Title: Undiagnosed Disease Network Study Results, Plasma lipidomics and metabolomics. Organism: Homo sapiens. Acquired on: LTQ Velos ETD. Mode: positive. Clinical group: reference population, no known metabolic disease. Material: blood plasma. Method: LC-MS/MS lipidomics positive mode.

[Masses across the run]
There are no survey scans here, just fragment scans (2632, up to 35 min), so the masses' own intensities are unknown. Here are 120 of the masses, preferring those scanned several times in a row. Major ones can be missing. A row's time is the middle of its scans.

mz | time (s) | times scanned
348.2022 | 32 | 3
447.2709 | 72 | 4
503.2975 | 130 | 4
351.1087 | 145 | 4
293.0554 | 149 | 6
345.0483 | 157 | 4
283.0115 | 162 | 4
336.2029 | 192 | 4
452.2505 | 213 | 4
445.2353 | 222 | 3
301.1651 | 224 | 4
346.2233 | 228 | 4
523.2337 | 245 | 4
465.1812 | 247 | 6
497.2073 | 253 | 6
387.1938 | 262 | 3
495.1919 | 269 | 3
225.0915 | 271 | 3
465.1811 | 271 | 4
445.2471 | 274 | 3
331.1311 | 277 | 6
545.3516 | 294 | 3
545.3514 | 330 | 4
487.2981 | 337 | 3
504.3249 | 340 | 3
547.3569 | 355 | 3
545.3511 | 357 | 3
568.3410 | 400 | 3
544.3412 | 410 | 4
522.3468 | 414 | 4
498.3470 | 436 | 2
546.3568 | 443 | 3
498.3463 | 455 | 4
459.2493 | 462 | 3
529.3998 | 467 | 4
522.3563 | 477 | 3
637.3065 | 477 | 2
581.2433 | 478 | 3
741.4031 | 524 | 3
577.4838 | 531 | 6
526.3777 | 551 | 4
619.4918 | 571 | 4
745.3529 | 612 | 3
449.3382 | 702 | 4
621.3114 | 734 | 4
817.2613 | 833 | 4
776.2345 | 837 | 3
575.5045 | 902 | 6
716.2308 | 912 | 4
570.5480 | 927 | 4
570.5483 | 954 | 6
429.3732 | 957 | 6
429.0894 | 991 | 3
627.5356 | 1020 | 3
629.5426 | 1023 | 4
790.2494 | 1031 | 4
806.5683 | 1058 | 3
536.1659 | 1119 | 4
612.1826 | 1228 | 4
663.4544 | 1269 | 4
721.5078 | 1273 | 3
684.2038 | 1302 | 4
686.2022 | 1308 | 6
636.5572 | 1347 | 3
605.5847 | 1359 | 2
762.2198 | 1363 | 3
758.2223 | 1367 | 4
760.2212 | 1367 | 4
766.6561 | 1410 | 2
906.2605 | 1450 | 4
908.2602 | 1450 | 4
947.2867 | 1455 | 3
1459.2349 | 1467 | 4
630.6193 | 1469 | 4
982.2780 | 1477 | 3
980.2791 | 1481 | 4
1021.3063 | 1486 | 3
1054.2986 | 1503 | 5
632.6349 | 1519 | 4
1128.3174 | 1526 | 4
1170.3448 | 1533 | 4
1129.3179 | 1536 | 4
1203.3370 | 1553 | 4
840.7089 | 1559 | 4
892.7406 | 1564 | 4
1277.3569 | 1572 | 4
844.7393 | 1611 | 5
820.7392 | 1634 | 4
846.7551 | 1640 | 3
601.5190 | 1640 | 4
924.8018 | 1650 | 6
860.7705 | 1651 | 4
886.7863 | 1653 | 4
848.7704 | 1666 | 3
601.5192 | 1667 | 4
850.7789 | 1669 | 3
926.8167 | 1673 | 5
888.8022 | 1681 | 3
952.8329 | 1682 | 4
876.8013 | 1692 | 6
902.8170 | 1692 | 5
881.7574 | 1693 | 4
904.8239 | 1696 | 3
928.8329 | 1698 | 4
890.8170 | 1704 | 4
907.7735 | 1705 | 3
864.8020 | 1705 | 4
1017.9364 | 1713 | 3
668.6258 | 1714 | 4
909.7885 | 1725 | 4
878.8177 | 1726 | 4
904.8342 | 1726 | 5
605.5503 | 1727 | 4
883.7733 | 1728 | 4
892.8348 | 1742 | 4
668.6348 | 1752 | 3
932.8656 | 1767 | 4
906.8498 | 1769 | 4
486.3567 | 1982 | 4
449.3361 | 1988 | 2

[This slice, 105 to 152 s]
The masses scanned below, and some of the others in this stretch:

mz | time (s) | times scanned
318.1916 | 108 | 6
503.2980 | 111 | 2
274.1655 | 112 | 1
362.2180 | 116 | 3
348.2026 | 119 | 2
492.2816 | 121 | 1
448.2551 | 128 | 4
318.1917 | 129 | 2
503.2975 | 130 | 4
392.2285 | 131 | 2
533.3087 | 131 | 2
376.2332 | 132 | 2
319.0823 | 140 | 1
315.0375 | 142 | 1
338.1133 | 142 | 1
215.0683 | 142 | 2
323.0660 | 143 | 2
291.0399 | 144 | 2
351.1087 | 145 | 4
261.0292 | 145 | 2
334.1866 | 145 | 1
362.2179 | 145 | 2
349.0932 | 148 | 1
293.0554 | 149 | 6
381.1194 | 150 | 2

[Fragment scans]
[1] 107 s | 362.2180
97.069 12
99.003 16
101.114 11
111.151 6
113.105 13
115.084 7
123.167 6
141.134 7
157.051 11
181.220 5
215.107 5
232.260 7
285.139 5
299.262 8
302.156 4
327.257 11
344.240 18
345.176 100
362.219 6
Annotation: The ion is C17H32NO7+. A better scan would help confirm this.

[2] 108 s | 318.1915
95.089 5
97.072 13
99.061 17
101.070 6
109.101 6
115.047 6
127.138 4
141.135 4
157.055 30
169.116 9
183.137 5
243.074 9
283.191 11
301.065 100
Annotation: The ion is C15H28NO6+. A better scan would help confirm this. Much of the strong signal is not assigned to this ion.

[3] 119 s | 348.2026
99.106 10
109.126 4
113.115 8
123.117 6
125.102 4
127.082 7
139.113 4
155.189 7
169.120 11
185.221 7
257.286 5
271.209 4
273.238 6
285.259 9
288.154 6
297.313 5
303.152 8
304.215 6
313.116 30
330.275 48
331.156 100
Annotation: Ion formula probably C16H30NO7+. A better scan would help confirm this. Much of the strong signal is not assigned to this ion.

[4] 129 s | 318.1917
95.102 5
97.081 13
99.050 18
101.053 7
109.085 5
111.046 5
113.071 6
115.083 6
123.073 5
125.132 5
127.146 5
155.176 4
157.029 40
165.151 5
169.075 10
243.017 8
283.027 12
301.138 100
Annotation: The ion is C15H28NO6+. A better scan would help confirm this. Much of the strong signal is not assigned to this ion.

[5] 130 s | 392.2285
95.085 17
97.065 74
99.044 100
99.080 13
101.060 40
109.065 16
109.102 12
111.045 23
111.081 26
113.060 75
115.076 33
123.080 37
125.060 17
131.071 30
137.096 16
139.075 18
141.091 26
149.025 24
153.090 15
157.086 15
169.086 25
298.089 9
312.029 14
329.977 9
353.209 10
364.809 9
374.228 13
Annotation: Ion formula probably C18H34NO8+.
Peak assignments:
  m/z 169.086 C9H13O3+
  m/z 157.086 C8H13O3+
  m/z 141.091 C8H13O2+
  m/z 139.075 C8H11O2+
  m/z 137.096 C9H13O+
  m/z 131.071 C6H11O3+
  m/z 125.060 C7H9O2+
  m/z 123.080 C8H11O+
  m/z 115.076 C6H11O2+
  m/z 113.060 C6H9O2+
  m/z 111.081 C7H11O+
  m/z 111.045 C6H7O2+
  m/z 109.102 C8H13+
  m/z 109.065 C7H9O+
  m/z 101.060 C5H9O2+
  m/z 99.080 C6H11O+
  m/z 99.044 C5H7O2+
  m/z 97.065 C6H9O+
  m/z 95.085 C7H11+

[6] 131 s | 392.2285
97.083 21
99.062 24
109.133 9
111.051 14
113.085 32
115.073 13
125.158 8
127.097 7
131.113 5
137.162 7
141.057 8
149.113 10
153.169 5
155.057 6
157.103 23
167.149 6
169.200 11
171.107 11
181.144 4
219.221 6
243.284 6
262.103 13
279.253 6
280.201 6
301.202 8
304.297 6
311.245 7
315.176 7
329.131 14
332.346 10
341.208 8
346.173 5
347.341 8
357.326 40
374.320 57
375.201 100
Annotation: Ion formula probably C18H34NO8+. A better scan would help confirm this. Much of the strong signal is not assigned to this ion.

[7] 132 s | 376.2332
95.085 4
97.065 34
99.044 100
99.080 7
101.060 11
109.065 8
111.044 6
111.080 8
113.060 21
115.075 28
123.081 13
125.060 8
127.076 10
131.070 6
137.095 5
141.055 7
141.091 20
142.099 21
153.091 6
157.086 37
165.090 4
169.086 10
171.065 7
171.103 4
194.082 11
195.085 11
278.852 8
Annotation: Ranked ion formulas (unconfirmed): C18H34NO7+, score 0.80. Under C18H34NO7+: fragment formulas: 194.082 C10H12NO3+, 171.065 C8H11O4+, 169.086 C9H13O3+, 157.086 C8H13O3+, 153.091 C9H13O2+, 141.091 C8H13O2+, 141.055 C7H9O3+, 137.095 C9H13O+, 131.070 C6H11O3+, 127.076 C7H11O2+, 125.060 C7H9O2+, 123.081 C8H11O+, 115.075 C6H11O2+, 113.060 C6H9O2+, 111.080 C7H11O+, 111.044 C6H7O2+, 109.065 C7H9O+, 101.060 C5H9O2+, 99.080 C6H11O+, 99.044 C5H7O2+, 97.065 C6H9O+, 95.085 C7H11+.

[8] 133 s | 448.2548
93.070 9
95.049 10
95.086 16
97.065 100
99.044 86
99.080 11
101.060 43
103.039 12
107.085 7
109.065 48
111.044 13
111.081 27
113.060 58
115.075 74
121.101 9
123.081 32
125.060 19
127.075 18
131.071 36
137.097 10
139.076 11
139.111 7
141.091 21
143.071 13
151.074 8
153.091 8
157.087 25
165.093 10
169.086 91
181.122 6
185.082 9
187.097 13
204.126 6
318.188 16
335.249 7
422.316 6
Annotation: Ion formula probably C21H38NO9+.
Peak assignments:
  m/z 187.097 C9H15O4+
  m/z 181.122 C11H17O2+
  m/z 169.086 C9H13O3+
  m/z 157.087 C8H13O3+
  m/z 153.091 C9H13O2+
  m/z 143.071 C7H11O3+
  m/z 141.091 C8H13O2+
  m/z 139.111 C9H15O+
  m/z 139.076 C8H11O2+
  m/z 137.097 C9H13O+
  m/z 131.071 C6H11O3+
  m/z 127.075 C7H11O2+
  m/z 125.060 C7H9O2+
  m/z 123.081 C8H11O+
  m/z 121.101 C9H13+
  m/z 115.075 C6H11O2+
  m/z 113.060 C6H9O2+
  m/z 111.081 C7H11O+
  m/z 111.044 C6H7O2+
  m/z 109.065 C7H9O+
  m/z 107.085 C8H11+
  m/z 103.039 C4H7O3+
  m/z 101.060 C5H9O2+
  m/z 99.080 C6H11O+
  m/z 99.044 C5H7O2+
  m/z 97.065 C6H9O+
  m/z 95.086 C7H11+
  m/z 95.049 C6H7O+
  m/z 93.070 C7H9+

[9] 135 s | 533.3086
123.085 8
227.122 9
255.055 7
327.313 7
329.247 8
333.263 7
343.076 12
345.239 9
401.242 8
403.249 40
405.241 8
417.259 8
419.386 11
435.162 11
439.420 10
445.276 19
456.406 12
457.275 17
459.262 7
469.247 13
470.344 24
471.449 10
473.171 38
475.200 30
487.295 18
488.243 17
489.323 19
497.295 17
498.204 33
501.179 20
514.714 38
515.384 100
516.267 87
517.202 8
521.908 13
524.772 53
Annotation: Ion formula probably C28H46NaO8+. A better scan would help confirm this. Much of the strong signal is not assigned to this ion.

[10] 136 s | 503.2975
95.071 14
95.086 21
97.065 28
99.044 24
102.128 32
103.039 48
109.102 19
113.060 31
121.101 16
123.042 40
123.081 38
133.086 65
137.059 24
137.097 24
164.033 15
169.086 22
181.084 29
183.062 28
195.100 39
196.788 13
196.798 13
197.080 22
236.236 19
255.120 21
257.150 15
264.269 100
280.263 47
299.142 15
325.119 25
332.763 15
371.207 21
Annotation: Fragments with one fitting formula: 137.097 C9H13O+, 133.086 C6H13O3+, 123.081 C8H11O+, 121.101 C9H13+, 109.102 C8H13+, 103.039 C4H7O3+, 102.128 C6H16N+, 95.086 C7H11+. Possible markers: 133.086 (polyethylene glycol unit).

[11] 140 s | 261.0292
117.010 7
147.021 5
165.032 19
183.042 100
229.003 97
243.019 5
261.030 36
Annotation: Probably not a sample metabolite as such: calcium adduct ion, CaC8H13O7+.

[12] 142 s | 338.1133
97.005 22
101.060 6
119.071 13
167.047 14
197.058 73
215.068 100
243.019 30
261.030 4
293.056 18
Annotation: Ranked ion formulas (unconfirmed): C14H22NNaO5P+, score 0.32. Precursor loses C2H7N to 293.056. Fragments with one fitting formula: 119.071 C5H11O3+.

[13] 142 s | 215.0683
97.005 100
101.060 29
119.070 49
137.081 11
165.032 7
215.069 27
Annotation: Ion formula probably C6H16O6P+. Likely class: Organic phosphonic acids and derivatives.
Peak assignments:
  m/z 215.069 precursor
  m/z 165.032 C5H10O4P+
  m/z 119.070 C5H11O3+ (loss of CH5O3P)
  m/z 101.060 C5H9O2+
  m/z 97.005 CH6O3P+

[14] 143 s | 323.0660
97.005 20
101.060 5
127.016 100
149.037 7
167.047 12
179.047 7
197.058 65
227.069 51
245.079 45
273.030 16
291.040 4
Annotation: Ion formula probably C8H21O9P2+.
Peak assignments:
  m/z 291.040 C7H17O8P2+ (loss of CH4O)
  m/z 273.030 C7H15O7P2+
  m/z 227.069 C7H16O6P+ (loss of CH5O3P)
  m/z 197.058 C6H14O5P+
  m/z 179.047 C6H12O4P+
  m/z 167.047 C5H12O4P+
  m/z 149.037 C5H10O3P+
  m/z 127.016 C2H8O4P+
  m/z 101.060 C5H9O2+
  m/z 97.005 CH6O3P+

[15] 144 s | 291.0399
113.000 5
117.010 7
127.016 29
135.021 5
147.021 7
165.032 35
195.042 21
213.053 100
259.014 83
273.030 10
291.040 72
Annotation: Reads as metal adduct ion.

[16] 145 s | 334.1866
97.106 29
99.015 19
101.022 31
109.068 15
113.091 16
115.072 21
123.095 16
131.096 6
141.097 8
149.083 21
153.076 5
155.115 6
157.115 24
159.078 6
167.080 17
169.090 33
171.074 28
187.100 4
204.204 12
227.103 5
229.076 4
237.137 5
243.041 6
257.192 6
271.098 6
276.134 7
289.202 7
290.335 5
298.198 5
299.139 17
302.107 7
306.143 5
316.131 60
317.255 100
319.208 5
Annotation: The ion is C15H28NO7+. A better scan would help confirm this. Much of the strong signal is not assigned to this ion.

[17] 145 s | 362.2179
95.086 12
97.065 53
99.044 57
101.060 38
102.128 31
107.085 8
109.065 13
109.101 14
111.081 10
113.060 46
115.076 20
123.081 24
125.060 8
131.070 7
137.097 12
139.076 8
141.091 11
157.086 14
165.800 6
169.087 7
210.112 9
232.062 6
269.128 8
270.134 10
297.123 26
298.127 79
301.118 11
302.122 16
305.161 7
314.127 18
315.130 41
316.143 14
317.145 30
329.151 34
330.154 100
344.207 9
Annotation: The ion is C17H32NO7+. A better scan would help confirm this.

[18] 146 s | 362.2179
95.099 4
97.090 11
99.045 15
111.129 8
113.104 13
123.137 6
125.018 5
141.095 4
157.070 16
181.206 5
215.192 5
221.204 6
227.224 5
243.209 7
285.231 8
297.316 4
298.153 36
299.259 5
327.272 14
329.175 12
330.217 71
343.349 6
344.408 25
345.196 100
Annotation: The ion is C17H32NO7+. A better scan would help confirm this.

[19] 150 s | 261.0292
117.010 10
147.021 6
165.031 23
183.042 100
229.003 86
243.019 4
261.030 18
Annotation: Probably not a sample metabolite as such: calcium adduct ion, CaC8H13O7+.

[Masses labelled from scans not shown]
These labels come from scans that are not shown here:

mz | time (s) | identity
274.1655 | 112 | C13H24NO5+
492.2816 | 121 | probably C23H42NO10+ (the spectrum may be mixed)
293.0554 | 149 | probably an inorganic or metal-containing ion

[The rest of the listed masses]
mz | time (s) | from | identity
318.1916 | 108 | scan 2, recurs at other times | probably C15H28NO6+ (the spectrum may be mixed) (perhaps background, or a peak's tail)
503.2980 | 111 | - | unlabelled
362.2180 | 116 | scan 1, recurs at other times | probably C17H32NO7+ (perhaps background, or a peak's tail)
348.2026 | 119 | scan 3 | tentatively C16H30NO7+ (the spectrum may be mixed)
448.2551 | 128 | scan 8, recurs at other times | tentatively C21H38NO9+ (perhaps background, or a peak's tail)
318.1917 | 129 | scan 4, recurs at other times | probably C15H28NO6+ (the spectrum may be mixed) (perhaps background, or a peak's tail)
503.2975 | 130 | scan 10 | unlabelled
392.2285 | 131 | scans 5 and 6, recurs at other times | tentatively C18H34NO8+ (perhaps background, or a peak's tail)
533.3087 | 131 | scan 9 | tentatively C28H46NaO8+ (the spectrum may be mixed)
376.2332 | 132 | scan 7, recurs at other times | unlabelled (perhaps background, or a peak's tail)
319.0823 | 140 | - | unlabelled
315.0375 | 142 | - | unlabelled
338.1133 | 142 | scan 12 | unlabelled
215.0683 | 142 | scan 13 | tentatively C6H16O6P+
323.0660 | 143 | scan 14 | tentatively C8H21O9P2+
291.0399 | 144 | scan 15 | probably a metal adduct ion
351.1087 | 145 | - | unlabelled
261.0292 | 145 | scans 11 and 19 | probably a calcium adduct ion
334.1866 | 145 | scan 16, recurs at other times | probably C15H28NO7+ (the spectrum may be mixed) (perhaps background, or a peak's tail)
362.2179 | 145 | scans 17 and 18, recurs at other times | probably C17H32NO7+ (perhaps background, or a peak's tail)
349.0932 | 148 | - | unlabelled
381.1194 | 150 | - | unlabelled